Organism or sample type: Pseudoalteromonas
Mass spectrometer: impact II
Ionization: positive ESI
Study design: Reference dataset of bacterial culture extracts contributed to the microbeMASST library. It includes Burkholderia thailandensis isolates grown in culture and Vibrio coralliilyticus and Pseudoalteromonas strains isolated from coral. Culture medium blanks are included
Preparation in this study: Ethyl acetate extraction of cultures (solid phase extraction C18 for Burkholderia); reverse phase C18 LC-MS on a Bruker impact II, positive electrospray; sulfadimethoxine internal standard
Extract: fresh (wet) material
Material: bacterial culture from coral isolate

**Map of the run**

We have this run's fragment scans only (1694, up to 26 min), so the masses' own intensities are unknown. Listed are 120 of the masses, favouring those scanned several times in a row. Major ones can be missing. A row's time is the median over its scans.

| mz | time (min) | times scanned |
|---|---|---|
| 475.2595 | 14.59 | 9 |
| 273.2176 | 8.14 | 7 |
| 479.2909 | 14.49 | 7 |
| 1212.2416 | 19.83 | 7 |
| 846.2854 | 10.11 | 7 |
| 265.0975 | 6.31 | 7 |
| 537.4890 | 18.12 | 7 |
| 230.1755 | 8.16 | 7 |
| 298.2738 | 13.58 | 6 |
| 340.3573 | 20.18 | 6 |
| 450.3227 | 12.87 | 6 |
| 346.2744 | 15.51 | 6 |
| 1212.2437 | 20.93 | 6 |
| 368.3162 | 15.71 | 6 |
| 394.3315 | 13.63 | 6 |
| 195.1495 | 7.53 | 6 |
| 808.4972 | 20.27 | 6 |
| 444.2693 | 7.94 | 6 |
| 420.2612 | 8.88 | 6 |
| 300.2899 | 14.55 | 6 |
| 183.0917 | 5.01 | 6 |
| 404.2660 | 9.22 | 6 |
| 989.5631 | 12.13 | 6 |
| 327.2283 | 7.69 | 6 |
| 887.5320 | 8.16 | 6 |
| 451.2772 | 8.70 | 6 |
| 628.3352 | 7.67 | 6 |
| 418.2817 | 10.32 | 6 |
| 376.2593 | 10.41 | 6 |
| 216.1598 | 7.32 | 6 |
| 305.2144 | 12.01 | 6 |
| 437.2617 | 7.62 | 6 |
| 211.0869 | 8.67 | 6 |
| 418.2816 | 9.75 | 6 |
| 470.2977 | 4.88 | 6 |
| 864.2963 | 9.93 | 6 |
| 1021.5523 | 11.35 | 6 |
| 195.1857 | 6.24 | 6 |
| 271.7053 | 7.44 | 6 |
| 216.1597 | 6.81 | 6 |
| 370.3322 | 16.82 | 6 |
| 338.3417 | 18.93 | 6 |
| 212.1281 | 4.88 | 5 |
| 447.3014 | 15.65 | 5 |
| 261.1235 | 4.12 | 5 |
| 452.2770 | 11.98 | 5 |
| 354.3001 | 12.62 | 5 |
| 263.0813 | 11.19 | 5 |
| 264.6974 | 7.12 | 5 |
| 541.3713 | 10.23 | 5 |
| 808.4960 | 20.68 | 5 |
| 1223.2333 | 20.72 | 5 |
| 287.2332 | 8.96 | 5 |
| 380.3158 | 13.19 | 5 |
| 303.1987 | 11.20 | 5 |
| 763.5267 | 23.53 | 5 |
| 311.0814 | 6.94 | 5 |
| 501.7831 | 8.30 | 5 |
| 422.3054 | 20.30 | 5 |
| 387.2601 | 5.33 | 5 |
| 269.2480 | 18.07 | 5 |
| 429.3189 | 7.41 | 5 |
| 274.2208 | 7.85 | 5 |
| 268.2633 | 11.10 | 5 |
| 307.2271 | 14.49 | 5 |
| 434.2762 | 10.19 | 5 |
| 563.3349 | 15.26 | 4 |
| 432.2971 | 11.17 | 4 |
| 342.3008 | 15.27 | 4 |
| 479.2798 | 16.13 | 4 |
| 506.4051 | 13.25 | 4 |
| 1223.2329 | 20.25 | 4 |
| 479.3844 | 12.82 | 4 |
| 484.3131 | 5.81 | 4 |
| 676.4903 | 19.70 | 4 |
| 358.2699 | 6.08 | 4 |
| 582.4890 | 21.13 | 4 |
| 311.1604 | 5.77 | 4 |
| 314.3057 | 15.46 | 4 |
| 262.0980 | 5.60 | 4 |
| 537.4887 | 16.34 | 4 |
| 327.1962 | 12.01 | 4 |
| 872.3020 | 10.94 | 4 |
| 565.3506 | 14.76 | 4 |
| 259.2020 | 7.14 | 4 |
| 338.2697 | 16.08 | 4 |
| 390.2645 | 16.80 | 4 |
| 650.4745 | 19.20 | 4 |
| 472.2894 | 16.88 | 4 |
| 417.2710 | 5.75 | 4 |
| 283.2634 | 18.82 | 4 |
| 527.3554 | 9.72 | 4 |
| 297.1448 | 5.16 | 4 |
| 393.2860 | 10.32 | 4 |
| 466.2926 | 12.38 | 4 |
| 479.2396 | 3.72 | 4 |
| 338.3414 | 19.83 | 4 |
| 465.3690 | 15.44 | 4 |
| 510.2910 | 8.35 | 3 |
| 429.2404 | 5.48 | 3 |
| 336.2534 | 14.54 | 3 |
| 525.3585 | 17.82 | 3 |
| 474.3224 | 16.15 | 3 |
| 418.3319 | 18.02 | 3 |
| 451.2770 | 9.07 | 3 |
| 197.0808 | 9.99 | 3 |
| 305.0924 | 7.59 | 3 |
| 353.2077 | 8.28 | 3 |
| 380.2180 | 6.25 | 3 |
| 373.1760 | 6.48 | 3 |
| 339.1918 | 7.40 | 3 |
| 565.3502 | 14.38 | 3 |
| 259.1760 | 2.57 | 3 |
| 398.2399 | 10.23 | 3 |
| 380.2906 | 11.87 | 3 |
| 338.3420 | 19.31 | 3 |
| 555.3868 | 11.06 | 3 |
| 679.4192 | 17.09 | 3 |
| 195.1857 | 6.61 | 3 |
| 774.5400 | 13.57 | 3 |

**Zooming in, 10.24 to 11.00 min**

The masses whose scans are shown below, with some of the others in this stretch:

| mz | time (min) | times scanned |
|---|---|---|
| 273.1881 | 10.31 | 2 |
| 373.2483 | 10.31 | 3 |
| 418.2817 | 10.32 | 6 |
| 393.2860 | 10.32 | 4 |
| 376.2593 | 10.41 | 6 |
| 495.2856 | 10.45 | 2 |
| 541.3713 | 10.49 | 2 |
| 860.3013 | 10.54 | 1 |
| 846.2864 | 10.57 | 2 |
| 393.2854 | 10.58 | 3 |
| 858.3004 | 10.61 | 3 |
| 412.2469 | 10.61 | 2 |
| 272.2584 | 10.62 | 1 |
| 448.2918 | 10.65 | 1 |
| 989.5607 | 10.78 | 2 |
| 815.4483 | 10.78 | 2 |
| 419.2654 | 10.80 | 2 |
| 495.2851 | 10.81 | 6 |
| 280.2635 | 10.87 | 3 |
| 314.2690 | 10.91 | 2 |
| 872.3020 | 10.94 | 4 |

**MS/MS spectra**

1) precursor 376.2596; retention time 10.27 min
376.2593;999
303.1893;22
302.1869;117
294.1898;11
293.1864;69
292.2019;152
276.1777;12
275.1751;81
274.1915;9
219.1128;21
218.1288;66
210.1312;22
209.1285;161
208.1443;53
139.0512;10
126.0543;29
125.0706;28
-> Composition C21H34N3O3+; not identified further. (p = 0.94). Likely class: Benzene and substituted derivatives.
Peaks: 125.0706 = C6H9N2O+; 126.0543 = C6H8NO2+; 208.1443 = C11H18N3O+ (loss of C10H16O2); 209.1285 = C11H17N2O2+ (loss of C10H17NO); 218.1288 = C12H16N3O+ (loss of C9H18O2); 219.1128 = C12H15N2O2+ (loss of C9H19NO); 274.1915 = C16H24N3O+ (loss of C5H10O2); 275.1751 = C16H23N2O2+ (loss of C5H11NO); 292.2019 = C16H26N3O2+ (loss of C5H8O); 293.1864 = C16H25N2O3+ (loss of C5H9N); 302.1869 = C17H24N3O2+ (loss of C4H10O); 376.2593 = C21H34N3O3+ (precursor)

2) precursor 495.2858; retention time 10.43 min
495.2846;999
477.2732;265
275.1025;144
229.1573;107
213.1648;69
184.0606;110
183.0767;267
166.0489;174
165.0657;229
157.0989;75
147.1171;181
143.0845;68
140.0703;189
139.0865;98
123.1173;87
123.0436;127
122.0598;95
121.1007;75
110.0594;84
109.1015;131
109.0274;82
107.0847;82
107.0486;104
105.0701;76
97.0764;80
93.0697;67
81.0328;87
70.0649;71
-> Likely formula C29H38N2O5 ([M+H]+, ion C29H39N2O5+). (p = 0.91).
Ranked candidates for C29H38N2O5 [M+H]+: 13% Ikarugamycin epoxide, CCC1C(C)CC2C3CC4C=CC(O)=C5C(=O)NC(CCCNC(=O)C=CCC4C3C3OC3C12)C5=O; 13% Xanthobaccin C, CCC1CC2CC3C4CC=CC(=O)NCCCC5NC(=O)C(=C5O)C(=O)C=CC4CC(=O)C3C2C1C; 74% other
Peaks: 70.0649 = C4H8N+; 81.0328 = C5H5O+; 93.0697 = C7H9+; 97.0764 = C5H9N2+; 105.0701 = C8H9+; 107.0486 = C7H7O+; 107.0847 = C8H11+; 109.1015 = C8H13+; 110.0594 = C6H8NO+; 121.1007 = C9H13+; 122.0598 = C7H8NO+; 123.0436 = C7H7O2+; 123.1173 = C9H15+; 139.0865 = C7H11N2O+; 140.0703 = C7H10NO2+; 143.0845 = C11H11+; 147.1171 = C11H15+; 165.0657 = C8H9N2O2+; 166.0489 = C8H8NO3+; 183.0767 = C8H11N2O3+; 184.0606 = C8H10NO4+; 275.1025 = C14H15N2O4+; 477.2732 = C29H37N2O4+ (loss of H2O); 495.2846 = C29H39N2O5+ (precursor)

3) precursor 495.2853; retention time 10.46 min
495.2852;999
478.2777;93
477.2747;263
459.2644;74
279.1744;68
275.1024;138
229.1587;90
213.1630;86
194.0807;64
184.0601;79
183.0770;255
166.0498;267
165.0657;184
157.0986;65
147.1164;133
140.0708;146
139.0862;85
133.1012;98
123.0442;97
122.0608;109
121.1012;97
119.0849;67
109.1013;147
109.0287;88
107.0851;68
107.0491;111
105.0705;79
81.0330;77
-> Likely formula C29H38N2O5 ([M+H]+, ion C29H39N2O5+). (p = 0.91).
Ranked candidates for C29H38N2O5 [M+H]+: 13% Ikarugamycin epoxide, CCC1C(C)CC2C3CC4C=CC(O)=C5C(=O)NC(CCCNC(=O)C=CCC4C3C3OC3C12)C5=O; 13% Xanthobaccin C, CCC1CC2CC3C4CC=CC(=O)NCCCC5NC(=O)C(=C5O)C(=O)C=CC4CC(=O)C3C2C1C; 74% other
Peaks: 81.0330 = C5H5O+; 105.0705 = C8H9+; 107.0491 = C7H7O+; 107.0851 = C8H11+; 109.0287 = C6H5O2+; 109.1013 = C8H13+; 119.0849 = C9H11+; 121.1012 = C9H13+; 122.0608 = C7H8NO+; 123.0442 = C7H7O2+; 133.1012 = C10H13+; 139.0862 = C7H11N2O+; 140.0708 = C7H10NO2+; 147.1164 = C11H15+; 165.0657 = C8H9N2O2+; 166.0498 = C8H8NO3+; 183.0770 = C8H11N2O3+; 184.0601 = C8H10NO4+; 194.0807 = C10H12NO3+; 213.1630 = C16H21+; 229.1587 = C16H21O+; 275.1024 = C14H15N2O4+; 279.1744 = C20H23O+; 459.2644 = C29H35N2O3+ (loss of 2 H2O); 477.2747 = C29H37N2O4+ (loss of H2O); 495.2852 = C29H39N2O5+ (precursor)

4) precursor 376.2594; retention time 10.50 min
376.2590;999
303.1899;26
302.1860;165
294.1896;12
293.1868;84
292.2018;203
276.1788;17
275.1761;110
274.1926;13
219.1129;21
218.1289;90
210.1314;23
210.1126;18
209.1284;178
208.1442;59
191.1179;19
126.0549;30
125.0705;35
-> Composition C21H34N3O3+; not identified further. (p = 0.94). Likely class: Benzene and substituted derivatives.
Peaks: 125.0705 = C6H9N2O+; 126.0549 = C6H8NO2+; 191.1179 = C11H15N2O+ (loss of C10H19NO2); 208.1442 = C11H18N3O+ (loss of C10H16O2); 209.1284 = C11H17N2O2+ (loss of C10H17NO); 210.1126 = C11H16NO3+ (loss of C10H18N2); 218.1289 = C12H16N3O+ (loss of C9H18O2); 219.1129 = C12H15N2O2+ (loss of C9H19NO); 275.1761 = C16H23N2O2+ (loss of C5H11NO); 292.2018 = C16H26N3O2+ (loss of C5H8O); 293.1868 = C16H25N2O3+ (loss of C5H9N); 302.1860 = C17H24N3O2+ (loss of C4H10O); 376.2590 = C21H34N3O3+ (precursor)

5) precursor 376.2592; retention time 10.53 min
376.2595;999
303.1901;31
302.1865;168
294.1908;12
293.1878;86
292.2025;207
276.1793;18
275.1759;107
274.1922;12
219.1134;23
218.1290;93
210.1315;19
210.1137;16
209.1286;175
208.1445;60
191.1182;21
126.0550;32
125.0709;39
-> Composition C21H34N3O3+; not identified further. (p = 0.94). Likely class: Benzene and substituted derivatives.
Peaks: 125.0709 = C6H9N2O+; 126.0550 = C6H8NO2+; 191.1182 = C11H15N2O+ (loss of C10H19NO2); 208.1445 = C11H18N3O+ (loss of C10H16O2); 209.1286 = C11H17N2O2+ (loss of C10H17NO); 218.1290 = C12H16N3O+ (loss of C9H18O2); 219.1134 = C12H15N2O2+ (loss of C9H19NO); 274.1922 = C16H24N3O+ (loss of C5H10O2); 275.1759 = C16H23N2O2+ (loss of C5H11NO); 292.2025 = C16H26N3O2+ (loss of C5H8O); 293.1878 = C19H23N3+•; 302.1865 = C17H24N3O2+ (loss of C4H10O); 376.2595 = C21H34N3O3+ (precursor)

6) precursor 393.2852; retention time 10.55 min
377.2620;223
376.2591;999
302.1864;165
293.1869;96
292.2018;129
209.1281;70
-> [M+NH4]+ of C21H33N3O3; best candidate, uncertain: CC(C)(C)C(=O)Nc1cc(NC(=O)C(C)(C)C)cc(NC(=O)C(C)(C)C)c1. (p = 0.67). Likely class: Benzene and substituted derivatives.
Ranked candidates for C21H33N3O3 [M+NH4]+: 67% CC(C)(C)C(=O)Nc1cc(NC(=O)C(C)(C)C)cc(NC(=O)C(C)(C)C)c1; 5% N-[3,5-bis(2-methylbutanoylamino)phenyl]-2-methylbutanamide, CCC(C)C(=O)Nc1cc(NC(=O)C(C)CC)cc(NC(=O)C(C)CC)c1; 28% other
Peaks: 209.1281 = C11H17N2O2+ (loss of C10H20N2O); 292.2018 = C16H26N3O2+ (loss of C5H11NO); 293.1869 = C16H25N2O3+ (loss of C5H12N2); 302.1864 = C19H26O3+•; 376.2591 = C21H34N3O3+ (loss of NH3)

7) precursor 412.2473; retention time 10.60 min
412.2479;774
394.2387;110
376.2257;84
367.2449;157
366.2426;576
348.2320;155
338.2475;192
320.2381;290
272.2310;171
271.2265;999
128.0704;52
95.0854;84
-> Best ion formula, uncertain: C18H39NO7P+.

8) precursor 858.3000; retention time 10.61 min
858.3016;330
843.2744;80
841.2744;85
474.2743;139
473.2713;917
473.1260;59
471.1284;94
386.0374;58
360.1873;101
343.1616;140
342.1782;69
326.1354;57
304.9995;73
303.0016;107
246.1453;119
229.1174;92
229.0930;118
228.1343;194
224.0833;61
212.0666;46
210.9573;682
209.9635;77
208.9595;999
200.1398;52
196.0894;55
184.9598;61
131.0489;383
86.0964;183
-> Likely formula C39H52BrN7O10 ([M+H]+, ion C39H53BrN7O10+). (p = 0.80).
Ranked candidates for C39H52BrN7O10 [M+H]+: 8% CCC(C)C1NC(=O)C(NC(=O)C=CC=CC=CC=Cc2ccc(O)c(Br)c2)C(C)OC(=O)C(CC(C)C)NC(=O)C(CC(N)=O)NC(=O)C(CC(N)=O)NC1=O (in silico); 6% CCC(C)C1NC(=O)C(NC(=O)C=CC=CC=CC=Cc2ccc(O)c(Br)c2)C(C)OC(=O)C(C(C)CC)NC(=O)C(CC(N)=O)NC(=O)C(CC(N)=O)NC1=O (in silico); 86% other
Peaks: 86.0964 = C5H12N+; 131.0489 = C9H7O+; 184.9598 = C7H6BrO+; 200.1398 = C9H18N3O2+; 208.9595 = C9H6BrO+; 212.0666 = C8H10N3O4+; 228.1343 = C10H18N3O3+; 229.0930 = C8H13N4O4+; 229.1174 = C10H17N2O4+; 303.0016 = C15H12BrO2+; 841.2744 = C39H50BrN6O10+ (loss of NH3); 858.3016 = C39H53BrN7O10+ (precursor)

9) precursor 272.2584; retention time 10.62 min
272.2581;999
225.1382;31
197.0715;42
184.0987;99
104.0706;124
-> Likely formula C16H33NO2 ([M+H]+, ion C16H34NO2+).

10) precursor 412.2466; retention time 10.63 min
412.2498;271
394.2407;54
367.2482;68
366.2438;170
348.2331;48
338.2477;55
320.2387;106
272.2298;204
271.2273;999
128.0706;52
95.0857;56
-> [M+H]+ of LPE 13:0, C18H38NO7P (rule-based lipid annotation).
Peaks: 95.0857 = C7H11+; 128.0706 = C6H10NO2+; 271.2273 = C16H31O3+ (loss of C2H8NO4P); 412.2498 = C18H39NO7P+ (precursor)

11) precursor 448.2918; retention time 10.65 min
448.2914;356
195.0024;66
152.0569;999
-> Best ion formula, uncertain: C23H38N5O4+. (p = 0.68).
Ranked candidates for C23H37N5O4 [M+H]+: 35% CCCCCCCCCCCCC(=O)OCC1CCC(n2cnc3c(=O)[nH]c(N)nc32)O1; 65% other
Peaks: 152.0569 = C5H6N5O+; 448.2914 = C23H38N5O4+ (precursor)

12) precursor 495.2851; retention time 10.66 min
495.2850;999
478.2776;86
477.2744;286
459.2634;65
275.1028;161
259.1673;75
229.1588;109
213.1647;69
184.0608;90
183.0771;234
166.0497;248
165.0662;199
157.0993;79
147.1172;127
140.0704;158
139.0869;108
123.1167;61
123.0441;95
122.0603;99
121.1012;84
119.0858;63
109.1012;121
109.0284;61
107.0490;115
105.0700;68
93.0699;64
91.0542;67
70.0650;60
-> Likely formula C29H38N2O5 ([M+H]+, ion C29H39N2O5+). (p = 0.91).
Ranked candidates for C29H38N2O5 [M+H]+: 13% Ikarugamycin epoxide, CCC1C(C)CC2C3CC4C=CC(O)=C5C(=O)NC(CCCNC(=O)C=CCC4C3C3OC3C12)C5=O; 13% Xanthobaccin C, CCC1CC2CC3C4CC=CC(=O)NCCCC5NC(=O)C(=C5O)C(=O)C=CC4CC(=O)C3C2C1C; 74% other
Peaks: 70.0650 = C4H8N+; 91.0542 = C7H7+; 93.0699 = C7H9+; 105.0700 = C8H9+; 107.0490 = C7H7O+; 109.0284 = C6H5O2+; 109.1012 = C8H13+; 119.0858 = C9H11+; 121.1012 = C9H13+; 122.0603 = C7H8NO+; 123.0441 = C7H7O2+; 123.1167 = C9H15+; 139.0869 = C7H11N2O+; 140.0704 = C7H10NO2+; 147.1172 = C11H15+; 165.0662 = C8H9N2O2+; 166.0497 = C8H8NO3+; 183.0771 = C8H11N2O3+; 184.0608 = C8H10NO4+; 213.1647 = C16H21+; 229.1588 = C16H21O+; 275.1028 = C14H15N2O4+; 459.2634 = C29H35N2O3+ (loss of 2 H2O); 477.2744 = C29H37N2O4+ (loss of H2O); 495.2850 = C29H39N2O5+ (precursor)

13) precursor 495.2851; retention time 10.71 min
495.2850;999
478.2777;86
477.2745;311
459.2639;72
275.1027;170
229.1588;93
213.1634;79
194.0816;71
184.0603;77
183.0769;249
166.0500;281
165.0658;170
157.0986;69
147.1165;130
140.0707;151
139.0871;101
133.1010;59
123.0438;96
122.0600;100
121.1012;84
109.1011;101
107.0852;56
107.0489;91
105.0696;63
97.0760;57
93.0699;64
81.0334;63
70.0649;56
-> Composition C29H39N2O5+; not identified further. (p = 0.97).
Peaks: 70.0649 = C4H8N+; 81.0334 = C5H5O+; 93.0699 = C7H9+; 97.0760 = C5H9N2+; 105.0696 = C8H9+; 107.0489 = C7H7O+; 107.0852 = C8H11+; 109.1011 = C8H13+; 121.1012 = C9H13+; 122.0600 = C7H8NO+; 123.0438 = C7H7O2+; 133.1010 = C10H13+; 139.0871 = C7H11N2O+; 140.0707 = C7H10NO2+; 147.1165 = C11H15+; 165.0658 = C8H9N2O2+; 166.0500 = C8H8NO3+; 183.0769 = C8H11N2O3+; 184.0603 = C8H10NO4+; 194.0816 = C10H12NO3+; 213.1634 = C16H21+; 229.1588 = C16H21O+; 275.1027 = C14H15N2O4+; 459.2639 = C29H35N2O3+ (loss of 2 H2O); 477.2745 = C29H37N2O4+ (loss of H2O); 495.2850 = C29H39N2O5+ (precursor)

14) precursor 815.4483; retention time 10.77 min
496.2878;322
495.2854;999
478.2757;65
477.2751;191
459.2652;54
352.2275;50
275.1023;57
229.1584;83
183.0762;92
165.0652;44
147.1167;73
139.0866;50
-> Fragments with one fitting formula: 147.1167 C11H15+, 139.0866 C7H11N2O+.

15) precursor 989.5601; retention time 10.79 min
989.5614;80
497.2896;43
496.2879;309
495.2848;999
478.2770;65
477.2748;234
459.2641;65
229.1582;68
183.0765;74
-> Best ion formula, uncertain: C58H77N4O10+. (p = 0.66).
Peaks: 183.0765 = C8H11N2O3+; 229.1582 = C16H21O+; 477.2748 = C29H37N2O4+; 495.2848 = C29H39N2O5+; 989.5614 = C58H77N4O10+ (precursor)

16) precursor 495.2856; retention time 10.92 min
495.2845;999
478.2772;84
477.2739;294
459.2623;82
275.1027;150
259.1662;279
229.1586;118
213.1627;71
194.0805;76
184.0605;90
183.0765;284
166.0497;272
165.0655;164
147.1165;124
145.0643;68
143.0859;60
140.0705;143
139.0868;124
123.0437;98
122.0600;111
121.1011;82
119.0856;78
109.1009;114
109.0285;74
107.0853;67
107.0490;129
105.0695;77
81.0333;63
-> Likely formula C29H38N2O5 ([M+H]+, ion C29H39N2O5+). (p = 0.73).
Ranked candidates for C29H38N2O5 [M+H]+: 9% Ikarugamycin epoxide, CCC1C(C)CC2C3CC4C=CC(O)=C5C(=O)NC(CCCNC(=O)C=CCC4C3C3OC3C12)C5=O; 7% Xanthobaccin C, CCC1CC2CC3C4CC=CC(=O)NCCCC5NC(=O)C(=C5O)C(=O)C=CC4CC(=O)C3C2C1C; 84% other
Peaks: 81.0333 = C5H5O+; 105.0695 = C8H9+; 107.0490 = C7H7O+; 107.0853 = C8H11+; 109.0285 = C6H5O2+; 109.1009 = C8H13+; 119.0856 = C9H11+; 121.1011 = C9H13+; 122.0600 = C7H8NO+; 123.0437 = C7H7O2+; 139.0868 = C7H11N2O+; 140.0705 = C7H10NO2+; 143.0859 = C11H11+; 145.0643 = C10H9O+; 147.1165 = C11H15+; 165.0655 = C8H9N2O2+; 166.0497 = C8H8NO3+; 183.0765 = C8H11N2O3+; 184.0605 = C8H10NO4+; 194.0805 = C10H12NO3+; 229.1586 = C16H21O+; 259.1662 = C12H23N2O4+; 275.1027 = C14H15N2O4+; 459.2623 = C29H35N2O3+ (loss of 2 H2O); 477.2739 = C29H37N2O4+ (loss of H2O); 495.2845 = C29H39N2O5+ (precursor)

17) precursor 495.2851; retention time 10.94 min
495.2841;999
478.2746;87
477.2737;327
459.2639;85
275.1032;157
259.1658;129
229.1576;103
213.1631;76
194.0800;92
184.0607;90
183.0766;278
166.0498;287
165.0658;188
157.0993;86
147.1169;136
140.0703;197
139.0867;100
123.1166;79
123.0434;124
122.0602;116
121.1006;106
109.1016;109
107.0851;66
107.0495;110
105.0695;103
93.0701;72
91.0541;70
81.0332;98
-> Likely formula C29H38N2O5 ([M+H]+, ion C29H39N2O5+). (p = 0.93).
Ranked candidates for C29H38N2O5 [M+H]+: 16% CCC1C(C)CC2C3CC4=CCC(=O)c5c(O)[nH]c(c5O)CCCNC(=O)C=CCC4C3C3OC3C12; 7% 10-epi-xanthobaccin C, CCC1CC2CC3C4CC=CC(=O)NCCCC5NC(=O)C(=C(O)C=CC4CC(=O)C3C2C1C)C5=O; 77% other
Peaks: 81.0332 = C5H5O+; 91.0541 = C7H7+; 93.0701 = C7H9+; 105.0695 = C8H9+; 107.0495 = C7H7O+; 107.0851 = C8H11+; 109.1016 = C8H13+; 121.1006 = C9H13+; 122.0602 = C7H8NO+; 123.0434 = C7H7O2+; 123.1166 = C9H15+; 139.0867 = C7H11N2O+; 140.0703 = C7H10NO2+; 147.1169 = C11H15+; 165.0658 = C8H9N2O2+; 166.0498 = C8H8NO3+; 183.0766 = C8H11N2O3+; 184.0607 = C8H10NO4+; 213.1631 = C16H21+; 229.1576 = C16H21O+; 259.1658 = C12H23N2O4+; 275.1032 = C14H15N2O4+; 459.2639 = C29H35N2O3+ (loss of 2 H2O); 477.2737 = C29H37N2O4+ (loss of H2O); 495.2841 = C29H39N2O5+ (precursor)

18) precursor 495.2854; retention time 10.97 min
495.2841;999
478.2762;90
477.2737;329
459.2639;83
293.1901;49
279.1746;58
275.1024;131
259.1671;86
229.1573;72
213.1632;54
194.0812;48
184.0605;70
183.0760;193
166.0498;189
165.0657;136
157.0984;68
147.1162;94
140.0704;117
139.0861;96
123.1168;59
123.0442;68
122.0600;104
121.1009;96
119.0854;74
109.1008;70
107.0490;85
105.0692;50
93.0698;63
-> Likely formula C29H38N2O5 ([M+H]+, ion C29H39N2O5+). (p = 0.91).
Ranked candidates for C29H38N2O5 [M+H]+: 13% Ikarugamycin epoxide, CCC1C(C)CC2C3CC4C=CC(O)=C5C(=O)NC(CCCNC(=O)C=CCC4C3C3OC3C12)C5=O; 13% Xanthobaccin C, CCC1CC2CC3C4CC=CC(=O)NCCCC5NC(=O)C(=C5O)C(=O)C=CC4CC(=O)C3C2C1C; 74% other
Peaks: 93.0698 = C7H9+; 105.0692 = C8H9+; 107.0490 = C7H7O+; 109.1008 = C8H13+; 119.0854 = C9H11+; 121.1009 = C9H13+; 122.0600 = C7H8NO+; 123.0442 = C7H7O2+; 123.1168 = C9H15+; 139.0861 = C7H11N2O+; 140.0704 = C7H10NO2+; 147.1162 = C11H15+; 165.0657 = C8H9N2O2+; 166.0498 = C8H8NO3+; 183.0760 = C8H11N2O3+; 184.0605 = C8H10NO4+; 194.0812 = C10H12NO3+; 213.1632 = C16H21+; 275.1024 = C14H15N2O4+; 279.1746 = C20H23O+; 293.1901 = C21H25O+; 459.2639 = C29H35N2O3+ (loss of 2 H2O); 477.2737 = C29H37N2O4+ (loss of H2O); 495.2841 = C29H39N2O5+ (precursor)

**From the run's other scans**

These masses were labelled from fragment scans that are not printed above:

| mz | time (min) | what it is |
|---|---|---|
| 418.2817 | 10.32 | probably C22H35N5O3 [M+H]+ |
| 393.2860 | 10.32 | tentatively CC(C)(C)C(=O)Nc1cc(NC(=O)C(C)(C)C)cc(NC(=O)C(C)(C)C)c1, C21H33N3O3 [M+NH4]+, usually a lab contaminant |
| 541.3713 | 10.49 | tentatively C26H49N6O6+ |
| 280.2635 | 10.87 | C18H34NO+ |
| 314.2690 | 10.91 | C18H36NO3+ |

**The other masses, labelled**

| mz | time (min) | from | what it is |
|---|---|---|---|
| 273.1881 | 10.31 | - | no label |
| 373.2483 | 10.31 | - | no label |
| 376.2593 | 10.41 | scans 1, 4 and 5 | C21H34N3O3+ |
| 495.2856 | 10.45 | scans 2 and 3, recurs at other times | probably C29H38N2O5 [M+H]+ (perhaps background, or a peak's tail) |
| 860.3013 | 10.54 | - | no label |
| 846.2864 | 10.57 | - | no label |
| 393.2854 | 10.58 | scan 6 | tentatively CC(C)(C)C(=O)Nc1cc(NC(=O)C(C)(C)C)cc(NC(=O)C(C)(C)C)c1, C21H33N3O3 [M+NH4]+, usually a lab contaminant |
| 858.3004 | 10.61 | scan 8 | probably C39H52BrN7O10 [M+H]+ |
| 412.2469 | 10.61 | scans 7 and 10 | LPE 13:0, C18H38NO7P [M+H]+ |
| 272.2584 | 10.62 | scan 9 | probably C16H33NO2 [M+H]+ |
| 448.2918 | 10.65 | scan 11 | tentatively C23H38N5O4+ |
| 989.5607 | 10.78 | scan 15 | tentatively C58H77N4O10+ |
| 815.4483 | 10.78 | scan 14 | no label |
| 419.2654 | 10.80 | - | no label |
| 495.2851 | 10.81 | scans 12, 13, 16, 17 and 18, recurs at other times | probably C29H38N2O5 [M+H]+ (perhaps background, or a peak's tail) |
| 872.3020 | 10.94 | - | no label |